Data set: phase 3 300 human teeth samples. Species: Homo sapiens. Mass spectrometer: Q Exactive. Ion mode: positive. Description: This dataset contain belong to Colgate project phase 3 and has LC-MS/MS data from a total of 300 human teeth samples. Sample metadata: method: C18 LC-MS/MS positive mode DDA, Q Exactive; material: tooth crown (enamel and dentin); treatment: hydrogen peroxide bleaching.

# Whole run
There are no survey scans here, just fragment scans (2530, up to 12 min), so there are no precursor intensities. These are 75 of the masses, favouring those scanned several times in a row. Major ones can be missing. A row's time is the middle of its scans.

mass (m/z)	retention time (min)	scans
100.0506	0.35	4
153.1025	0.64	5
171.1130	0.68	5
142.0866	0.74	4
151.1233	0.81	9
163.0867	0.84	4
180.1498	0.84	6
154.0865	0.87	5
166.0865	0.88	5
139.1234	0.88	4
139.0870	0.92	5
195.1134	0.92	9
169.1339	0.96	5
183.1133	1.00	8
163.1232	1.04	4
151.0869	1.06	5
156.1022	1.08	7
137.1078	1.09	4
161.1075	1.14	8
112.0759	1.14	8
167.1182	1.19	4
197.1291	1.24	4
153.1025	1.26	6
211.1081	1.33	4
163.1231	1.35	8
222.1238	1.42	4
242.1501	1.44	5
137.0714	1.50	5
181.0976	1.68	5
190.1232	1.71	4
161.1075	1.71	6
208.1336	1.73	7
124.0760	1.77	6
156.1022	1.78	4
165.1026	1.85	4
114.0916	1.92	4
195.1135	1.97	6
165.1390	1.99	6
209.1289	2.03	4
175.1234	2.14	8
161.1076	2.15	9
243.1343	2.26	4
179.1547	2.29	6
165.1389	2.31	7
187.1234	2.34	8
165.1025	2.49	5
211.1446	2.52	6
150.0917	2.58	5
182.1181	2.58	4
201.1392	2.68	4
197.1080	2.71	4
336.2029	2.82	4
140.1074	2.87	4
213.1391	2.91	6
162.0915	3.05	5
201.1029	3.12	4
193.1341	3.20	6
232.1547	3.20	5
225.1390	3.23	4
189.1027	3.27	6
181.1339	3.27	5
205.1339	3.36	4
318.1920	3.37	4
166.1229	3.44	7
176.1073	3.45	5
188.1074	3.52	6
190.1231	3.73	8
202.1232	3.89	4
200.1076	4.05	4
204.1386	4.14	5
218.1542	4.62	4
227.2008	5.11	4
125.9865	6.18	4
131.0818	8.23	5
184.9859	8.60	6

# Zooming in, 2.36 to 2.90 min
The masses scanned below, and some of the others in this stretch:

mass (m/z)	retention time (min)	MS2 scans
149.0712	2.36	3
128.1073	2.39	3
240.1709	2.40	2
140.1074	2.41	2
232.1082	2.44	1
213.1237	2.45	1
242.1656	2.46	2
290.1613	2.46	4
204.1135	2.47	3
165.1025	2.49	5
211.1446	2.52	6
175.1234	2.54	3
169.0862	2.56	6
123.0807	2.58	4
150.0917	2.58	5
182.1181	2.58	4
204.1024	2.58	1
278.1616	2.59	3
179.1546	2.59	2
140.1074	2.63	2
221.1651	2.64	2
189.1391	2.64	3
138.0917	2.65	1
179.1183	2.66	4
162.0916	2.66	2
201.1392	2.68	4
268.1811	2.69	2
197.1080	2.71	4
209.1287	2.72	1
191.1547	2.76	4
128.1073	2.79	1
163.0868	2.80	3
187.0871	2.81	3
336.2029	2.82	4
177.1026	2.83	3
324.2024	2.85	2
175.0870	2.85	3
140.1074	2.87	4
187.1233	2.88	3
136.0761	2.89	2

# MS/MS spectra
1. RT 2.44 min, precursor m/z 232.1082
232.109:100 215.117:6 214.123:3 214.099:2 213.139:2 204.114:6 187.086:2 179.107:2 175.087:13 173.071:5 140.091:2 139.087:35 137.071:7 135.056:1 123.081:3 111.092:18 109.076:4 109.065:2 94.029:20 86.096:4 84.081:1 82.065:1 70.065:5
Ion C12H14N3O2+, likely [M+H]+ of C12H13N3O2; structure open.
Fragment ions:
- 70.065 = C4H8N+
- 82.065 = C5H8N+
- 84.081 = C5H10N+
- 94.029 = C5H4NO+
- 109.065 = C7H9O+
- 109.076 = C6H9N2+
- 111.092 = C6H11N2+
- 123.081 = C8H11O+
- 135.056 = C7H7N2O+ (C5H7NO lost)
- 137.071 = C7H9N2O+ (C5H5NO lost)
- 139.087 = C7H11N2O+ (C5H3NO lost)
- 173.071 = C10H9N2O+ (C2H5NO lost)
- 175.087 = C10H11N2O+ (C2H3NO lost)
- 187.086 = C11H11N2O+ (CH3NO lost)
- 204.114 = C11H14N3O+ (CO lost)
- 232.109 = C12H14N3O2+ (precursor)

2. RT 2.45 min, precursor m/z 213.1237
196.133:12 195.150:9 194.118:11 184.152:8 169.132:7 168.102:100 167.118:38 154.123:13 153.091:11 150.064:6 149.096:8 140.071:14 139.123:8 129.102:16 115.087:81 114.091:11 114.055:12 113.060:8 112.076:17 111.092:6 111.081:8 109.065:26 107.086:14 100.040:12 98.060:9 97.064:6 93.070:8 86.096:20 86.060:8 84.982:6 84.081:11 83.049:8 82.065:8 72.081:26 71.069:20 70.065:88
Ion C10H17N2O3+, likely [M+H]+ of C10H16N2O3; structure open.
Ranked candidates for C10H16N2O3 [M+H]+:
- Pro-Pro, O=C(O)C1CCCN1C(=O)C1CCCN1 12%
- CC(=O)CCC(=O)NC1CCCNC1=O (in silico) 4%
- none of these 84%
Fragment ions:
- 70.065 = C4H8N+
- 72.081 = C4H10N+
- 82.065 = C5H8N+
- 83.049 = C5H7O+
- 84.081 = C5H10N+
- 86.060 = C4H8NO+
- 86.096 = C5H12N+
- 93.070 = C7H9+
- 97.064 = C6H9O+
- 98.060 = C5H8NO+
- 100.040 = C4H6NO2+
- 107.086 = C8H11+
- 109.065 = C7H9O+
- 111.081 = C7H11O+
- 111.092 = C6H11N2+
- 112.076 = C6H10NO+
- 113.060 = C6H9O2+
- 114.055 = C5H8NO2+ (C5H9NO lost)
- 114.091 = C6H12NO+ (C4H5NO2 lost)
- 115.087 = C5H11N2O+ (C5H6O2 lost)
- 129.102 = C6H13N2O+ (C4H4O2 lost)
- 139.123 = C8H15N2+ (C2H2O3 lost)
- 140.071 = C7H10NO2+ (C3H7NO lost)
- 153.091 = C9H13O2+ (CH4N2O lost)
- 154.123 = C9H16NO+ (CHNO2 lost)
- 167.118 = C9H15N2O+ (CH2O2 lost)
- 168.102 = C9H14NO2+ (CH3NO lost)

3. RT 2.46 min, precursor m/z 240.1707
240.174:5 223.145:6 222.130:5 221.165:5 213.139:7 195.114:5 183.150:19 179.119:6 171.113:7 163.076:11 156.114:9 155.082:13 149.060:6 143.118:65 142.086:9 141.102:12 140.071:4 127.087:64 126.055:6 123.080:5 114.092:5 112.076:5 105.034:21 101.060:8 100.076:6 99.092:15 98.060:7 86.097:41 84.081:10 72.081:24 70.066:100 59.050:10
Ion formula C12H22N3O2+; adduct and structure open. Class: Carboxylic acids and derivatives.
Fragment ions:
- 59.050 = C3H7O+
- 70.066 = C4H8N+
- 72.081 = C4H10N+
- 84.081 = C5H10N+
- 86.097 = C5H12N+
- 98.060 = C5H8NO+
- 99.092 = C5H11N2+
- 100.076 = C5H10NO+
- 101.060 = C5H9O2+
- 105.034 = C7H5O+
- 112.076 = C6H10NO+
- 114.092 = C6H12NO+
- 123.080 = C8H11O+
- 126.055 = C6H8NO2+
- 127.087 = C6H11N2O+
- 140.071 = C7H10NO2+
- 141.102 = C7H13N2O+ (C5H9NO lost)
- 142.086 = C7H12NO2+ (C5H10N2 lost)
- 143.118 = C7H15N2O+ (C5H7NO lost)
- 155.082 = C7H11N2O2+ (C5H11N lost)
- 156.114 = C7H14N3O+ (C5H8O lost)
- 171.113 = C8H15N2O2+ (C4H7N lost)
- 179.119 = C10H15N2O+ (C2H7NO lost)
- 183.150 = C10H19N2O+ (C2H3NO lost)
- 195.114 = C10H15N2O2+ (C2H7N lost)
- 223.145 = C12H19N2O2+ (NH3 lost)

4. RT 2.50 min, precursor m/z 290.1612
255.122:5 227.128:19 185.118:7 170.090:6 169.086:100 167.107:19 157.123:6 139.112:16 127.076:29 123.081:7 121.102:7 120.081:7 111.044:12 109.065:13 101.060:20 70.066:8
Ion C13H24NO6+, likely [M+NH4]+ of C13H20O6; structure open.
Ranked candidates for C13H20O6 [M+NH4]+:
- 6,8-dioxotridecanedioic acid, O=C(O)CCCCC(=O)CC(=O)CCCCC(=O)O 5%
- CCC1CC(=O)OC(C)CC(=O)OC(C)CC(=O)O1 3%
- CC(C)(CC(=O)CC(=O)CC(C)(C)C(=O)O)C(=O)O (in silico) 3%
- none of these 89%
Fragment ions:
- 101.060 = C5H9O2+
- 109.065 = C7H9O+
- 111.044 = C6H7O2+
- 121.102 = C9H13+
- 123.081 = C8H11O+
- 127.076 = C7H11O2+
- 139.112 = C9H15O+
- 157.123 = C9H17O2+
- 167.107 = C10H15O2+
- 169.086 = C9H13O3+
- 185.118 = C10H17O3+
- 227.128 = C12H19O4+ (CH5NO2 lost)

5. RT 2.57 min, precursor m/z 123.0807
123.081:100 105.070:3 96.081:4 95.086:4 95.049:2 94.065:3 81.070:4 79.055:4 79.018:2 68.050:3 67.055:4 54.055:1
Ion C8H11O+, likely [M+H]+ of C8H10O; structure open.
Fragment ions:
- 67.055 = C5H7+ (C3H4O lost)
- 79.018 = C5H3O+ (C3H8 lost)
- 79.055 = C6H7+ (C2H4O lost)
- 81.070 = C6H9+ (C2H2O lost)
- 95.049 = C6H7O+ (C2H4 lost)
- 95.086 = C7H11+ (CO lost)
- 105.070 = C8H9+ (H2O lost)
- 123.081 = C8H11O+ (precursor)

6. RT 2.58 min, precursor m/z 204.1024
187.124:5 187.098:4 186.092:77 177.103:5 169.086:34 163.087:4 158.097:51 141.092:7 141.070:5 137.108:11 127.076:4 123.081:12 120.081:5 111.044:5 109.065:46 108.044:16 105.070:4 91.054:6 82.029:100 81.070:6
Ion formula C12H14NO2+; adduct and structure open.
Fragment ions:
- 81.070 = C6H9+
- 82.029 = C4H4NO+
- 91.054 = C7H7+
- 105.070 = C8H9+ (C4H5NO2 lost)
- 108.044 = C6H6NO+ (C6H8O lost)
- 109.065 = C7H9O+ (C5H5NO lost)
- 111.044 = C6H7O2+ (C6H7N lost)
- 120.081 = C8H10N+ (C4H4O2 lost)
- 123.081 = C8H11O+ (C4H3NO lost)
- 127.076 = C7H11O2+ (C5H3N lost)
- 141.070 = C11H9+ (CH5NO2 lost)
- 158.097 = C11H12N+ (CH2O2 lost)
- 186.092 = C12H12NO+ (H2O lost)

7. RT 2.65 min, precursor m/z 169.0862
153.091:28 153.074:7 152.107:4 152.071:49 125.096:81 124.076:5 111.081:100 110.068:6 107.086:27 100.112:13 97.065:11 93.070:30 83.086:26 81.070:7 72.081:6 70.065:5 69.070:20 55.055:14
Ion formula C9H13O3+; adduct and structure open.
Fragment ions:
- 55.055 = C4H7+
- 69.070 = C5H9+
- 81.070 = C6H9+ (C3H4O3 lost)
- 83.086 = C6H11+ (C3H2O3 lost)
- 93.070 = C7H9+ (C2H4O3 lost)
- 97.065 = C6H9O+ (C3H4O2 lost)
- 107.086 = C8H11+ (CH2O3 lost)
- 111.081 = C7H11O+ (C2H2O2 lost)
- 125.096 = C8H13O+ (CO2 lost)

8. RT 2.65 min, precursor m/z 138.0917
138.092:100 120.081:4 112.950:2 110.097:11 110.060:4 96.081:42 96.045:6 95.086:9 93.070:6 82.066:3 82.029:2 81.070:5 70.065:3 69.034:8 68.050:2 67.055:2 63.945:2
Ion formula C8H12NO+; adduct and structure open.
Fragment ions:
- 67.055 = C5H7+ (C3H5NO lost)
- 68.050 = C4H6N+ (C4H6O lost)
- 69.034 = C4H5O+ (C4H7N lost)
- 70.065 = C4H8N+ (C4H4O lost)
- 81.070 = C6H9+ (C2H3NO lost)
- 82.029 = C4H4NO+ (C4H8 lost)
- 82.066 = C5H8N+ (C3H4O lost)
- 93.070 = C7H9+ (CH3NO lost)
- 95.086 = C7H11+ (HNCO lost)
- 96.045 = C5H6NO+ (C3H6 lost)
- 96.081 = C6H10N+ (C2H2O lost)
- 110.060 = C6H8NO+ (C2H4 lost)
- 110.097 = C7H12N+ (CO lost)
- 120.081 = C8H10N+ (H2O lost)
- 138.092 = C8H12NO+ (precursor)

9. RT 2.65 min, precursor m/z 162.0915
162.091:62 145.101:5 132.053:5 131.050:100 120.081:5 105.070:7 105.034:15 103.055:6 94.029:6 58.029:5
Ion formula C10H12NO+; adduct and structure open.
Fragment ions:
- 58.029 = C2H4NO+
- 94.029 = C5H4NO+ (C5H8 lost)
- 103.055 = C8H7+ (C2H5NO lost)
- 105.034 = C7H5O+ (C3H7N lost)
- 105.070 = C8H9+ (C2H3NO lost)
- 120.081 = C8H10N+ (C2H2O lost)
- 131.050 = C9H7O+ (CH5N lost)
- 162.091 = C10H12NO+ (precursor)

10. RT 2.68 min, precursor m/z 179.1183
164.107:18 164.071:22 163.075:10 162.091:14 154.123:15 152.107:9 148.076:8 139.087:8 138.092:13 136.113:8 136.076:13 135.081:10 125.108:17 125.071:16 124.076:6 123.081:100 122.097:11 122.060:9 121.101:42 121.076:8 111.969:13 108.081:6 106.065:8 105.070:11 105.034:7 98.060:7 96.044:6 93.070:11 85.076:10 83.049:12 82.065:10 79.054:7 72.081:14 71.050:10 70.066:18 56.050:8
Ion formula C10H15N2O+; adduct and structure open.
Fragment ions:
- 56.050 = C3H6N+
- 70.066 = C4H8N+
- 71.050 = C4H7O+
- 72.081 = C4H10N+
- 79.054 = C6H7+
- 82.065 = C5H8N+ (C5H7NO lost)
- 83.049 = C5H7O+ (C5H8N2 lost)
- 85.076 = C4H9N2+ (C6H6O lost)
- 93.070 = C7H9+ (C3H6N2O lost)
- 96.044 = C5H6NO+ (C5H9N lost)
- 98.060 = C5H8NO+ (C5H7N lost)
- 105.034 = C7H5O+ (C3H10N2 lost)
- 105.070 = C8H9+ (C2H6N2O lost)
- 106.065 = C7H8N+ (C3H7NO lost)
- 108.081 = C7H10N+ (C3H5NO lost)
- 121.076 = C7H9N2+ (C3H6O lost)
- 121.101 = C9H13+ (CH2N2O lost)
- 122.060 = C7H8NO+ (C3H7N lost)
- 122.097 = C8H12N+ (C2H3NO lost)
- 123.081 = C8H11O+ (C2H4N2 lost)
- 124.076 = C7H10NO+ (C3H5N lost)
- 125.071 = C6H9N2O+ (C4H6 lost)
- 125.108 = C7H13N2+ (C3H2O lost)
- 135.081 = C9H11O+ (CH4N2 lost)
- 136.076 = C8H10NO+ (C2H5N lost)
- 136.113 = C9H14N+ (HNCO lost)
- 138.092 = C8H12NO+ (C2H3N lost)
- 139.087 = C7H11N2O+ (C3H4 lost)
- 148.076 = C9H10NO+ (CH5N lost)
- 152.107 = C9H14NO+ (HCN lost)
- 162.091 = C10H12NO+ (NH3 lost)

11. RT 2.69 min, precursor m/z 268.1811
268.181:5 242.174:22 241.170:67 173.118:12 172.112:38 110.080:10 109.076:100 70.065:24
Ion formula C17H22N3+; adduct and structure open.
Fragment ions:
- 70.065 = C4H8N+
- 109.076 = C6H9N2+
- 172.112 = C12H14N+ (C5H8N2 lost)
- 241.170 = C16H21N2+ (HCN lost)
- 268.181 = C17H22N3+ (precursor)

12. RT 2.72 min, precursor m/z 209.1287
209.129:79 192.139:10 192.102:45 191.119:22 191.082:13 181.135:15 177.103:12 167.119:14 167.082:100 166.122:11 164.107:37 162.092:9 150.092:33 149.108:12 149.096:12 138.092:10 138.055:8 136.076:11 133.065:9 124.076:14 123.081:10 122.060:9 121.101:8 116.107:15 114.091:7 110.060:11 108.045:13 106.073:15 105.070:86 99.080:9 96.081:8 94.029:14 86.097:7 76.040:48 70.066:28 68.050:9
Ion formula C11H17N2O2+; adduct and structure open.
Fragment ions:
- 68.050 = C4H6N+
- 70.066 = C4H8N+
- 76.040 = C2H6NO2+
- 86.097 = C5H12N+
- 94.029 = C5H4NO+
- 96.081 = C6H10N+
- 99.080 = C6H11O+
- 105.070 = C8H9+
- 108.045 = C6H6NO+
- 110.060 = C6H8NO+ (C5H9NO lost)
- 114.091 = C6H12NO+ (C5H5NO lost)
- 116.107 = C6H14NO+ (C5H3NO lost)
- 121.101 = C9H13+ (C2H4N2O2 lost)
- 122.060 = C7H8NO+ (C4H9NO lost)
- 123.081 = C8H11O+ (C3H6N2O lost)
- 124.076 = C7H10NO+ (C4H7NO lost)
- 133.065 = C9H9O+ (C2H8N2O lost)
- 136.076 = C8H10NO+ (C3H7NO lost)
- 138.055 = C7H8NO2+ (C4H9N lost)
- 138.092 = C8H12NO+ (C3H5NO lost)
- 149.096 = C10H13O+ (CH4N2O lost)
- 149.108 = C9H13N2+ (C2H4O2 lost)
- 150.092 = C9H12NO+ (C2H5NO lost)
- 162.092 = C10H12NO+ (CH5NO lost)
- 164.107 = C10H14NO+ (CH3NO lost)
- 166.122 = C10H16NO+ (HNCO lost)
- 167.082 = C8H11N2O2+ (C3H6 lost)
- 167.119 = C9H15N2O+ (C2H2O lost)
- 177.103 = C10H13N2O+ (CH4O lost)
- 181.135 = C10H17N2O+ (CO lost)
- 191.119 = C11H15N2O+ (H2O lost)
- 192.102 = C11H14NO2+ (NH3 lost)
- 209.129 = C11H17N2O2+ (precursor)

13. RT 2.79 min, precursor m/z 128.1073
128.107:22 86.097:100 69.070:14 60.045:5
Ion formula C7H14NO+; adduct and structure open.
Ranked candidates for C7H13NO [M+H]+:
- N-pent-4-enylacetamide, C=CCCCNC(C)=O 30%
- N-[(E)-pent-2-en-2-yl]acetamide, CCC=C(C)NC(C)=O 3%
- none of these 67%
Fragment ions:
- 60.045 = C2H6NO+ (C5H8 lost)
- 69.070 = C5H9+ (C2H5NO lost)
- 86.097 = C5H12N+ (C2H2O lost)
- 128.107 = C7H14NO+ (precursor)

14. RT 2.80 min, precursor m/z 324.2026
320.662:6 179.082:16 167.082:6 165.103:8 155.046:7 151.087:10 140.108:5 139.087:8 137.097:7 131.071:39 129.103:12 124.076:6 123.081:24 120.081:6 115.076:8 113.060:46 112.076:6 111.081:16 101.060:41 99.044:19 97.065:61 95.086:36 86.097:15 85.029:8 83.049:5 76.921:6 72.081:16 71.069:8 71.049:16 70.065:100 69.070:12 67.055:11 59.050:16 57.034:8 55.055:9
Ion formula C14H30NO7+; adduct and structure open.
Fragment ions:
- 55.055 = C4H7+
- 57.034 = C3H5O+
- 59.050 = C3H7O+
- 67.055 = C5H7+
- 69.070 = C5H9+
- 71.049 = C4H7O+
- 83.049 = C5H7O+
- 85.029 = C4H5O2+
- 95.086 = C7H11+
- 97.065 = C6H9O+
- 99.044 = C5H7O2+
- 101.060 = C5H9O2+
- 111.081 = C7H11O+
- 113.060 = C6H9O2+
- 115.076 = C6H11O2+
- 123.081 = C8H11O+
- 131.071 = C6H11O3+
- 137.097 = C9H13O+

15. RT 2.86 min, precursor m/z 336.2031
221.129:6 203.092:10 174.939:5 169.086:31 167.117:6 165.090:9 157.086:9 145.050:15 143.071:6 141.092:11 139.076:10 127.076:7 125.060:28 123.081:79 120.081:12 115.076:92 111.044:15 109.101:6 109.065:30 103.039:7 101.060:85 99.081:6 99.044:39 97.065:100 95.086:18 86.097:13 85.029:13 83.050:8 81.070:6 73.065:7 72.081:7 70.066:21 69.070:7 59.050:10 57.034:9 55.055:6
Ion formula C15H30NO7+; adduct and structure open.
Fragment ions:
- 55.055 = C4H7+
- 57.034 = C3H5O+
- 59.050 = C3H7O+
- 69.070 = C5H9+
- 73.065 = C4H9O+
- 81.070 = C6H9+
- 83.050 = C5H7O+
- 85.029 = C4H5O2+
- 95.086 = C7H11+
- 97.065 = C6H9O+
- 99.044 = C5H7O2+
- 99.081 = C6H11O+
- 101.060 = C5H9O2+
- 103.039 = C4H7O3+
- 109.065 = C7H9O+
- 109.101 = C8H13+
- 111.044 = C6H7O2+
- 115.076 = C6H11O2+
- 123.081 = C8H11O+
- 125.060 = C7H9O2+
- 127.076 = C7H11O2+
- 139.076 = C8H11O2+
- 141.092 = C8H13O2+
- 143.071 = C7H11O3+
- 145.050 = C6H9O4+
- 157.086 = C8H13O3+
- 169.086 = C9H13O3+
- 203.092 = C9H15O5+

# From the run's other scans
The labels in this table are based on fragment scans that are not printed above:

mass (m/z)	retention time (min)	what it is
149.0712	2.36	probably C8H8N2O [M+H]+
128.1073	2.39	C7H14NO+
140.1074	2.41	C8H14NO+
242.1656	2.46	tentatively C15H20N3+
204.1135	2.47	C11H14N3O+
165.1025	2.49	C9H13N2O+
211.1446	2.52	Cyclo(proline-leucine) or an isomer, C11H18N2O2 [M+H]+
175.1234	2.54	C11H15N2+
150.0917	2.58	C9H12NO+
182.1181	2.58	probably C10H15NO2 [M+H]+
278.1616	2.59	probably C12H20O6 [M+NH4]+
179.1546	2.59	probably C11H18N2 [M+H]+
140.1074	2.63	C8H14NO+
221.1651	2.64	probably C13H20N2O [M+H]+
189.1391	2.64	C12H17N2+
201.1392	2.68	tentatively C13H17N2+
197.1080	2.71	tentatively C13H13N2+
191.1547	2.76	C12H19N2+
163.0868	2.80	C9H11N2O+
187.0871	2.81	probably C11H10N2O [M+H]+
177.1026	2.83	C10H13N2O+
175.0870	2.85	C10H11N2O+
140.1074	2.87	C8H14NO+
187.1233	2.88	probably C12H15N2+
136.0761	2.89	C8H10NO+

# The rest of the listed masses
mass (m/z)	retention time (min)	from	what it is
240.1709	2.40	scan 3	C12H22N3O2+
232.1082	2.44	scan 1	probably C12H13N3O2 [M+H]+
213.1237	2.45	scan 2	probably C10H16N2O3 [M+H]+
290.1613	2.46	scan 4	probably C13H20O6 [M+NH4]+
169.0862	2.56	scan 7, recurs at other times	C9H13O3+ (perhaps background, or a peak's tail)
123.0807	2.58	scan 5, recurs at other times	probably C8H10O [M+H]+ (perhaps background, or a peak's tail)
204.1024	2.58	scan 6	C12H14NO2+
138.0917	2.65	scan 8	C8H12NO+
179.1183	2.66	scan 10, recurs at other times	C10H15N2O+ (perhaps background, or a peak's tail)
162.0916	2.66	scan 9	C10H12NO+
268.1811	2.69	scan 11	C17H22N3+
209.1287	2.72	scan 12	C11H17N2O2+
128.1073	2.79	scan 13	C7H14NO+
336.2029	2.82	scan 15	C15H30NO7+
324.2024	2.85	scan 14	C14H30NO7+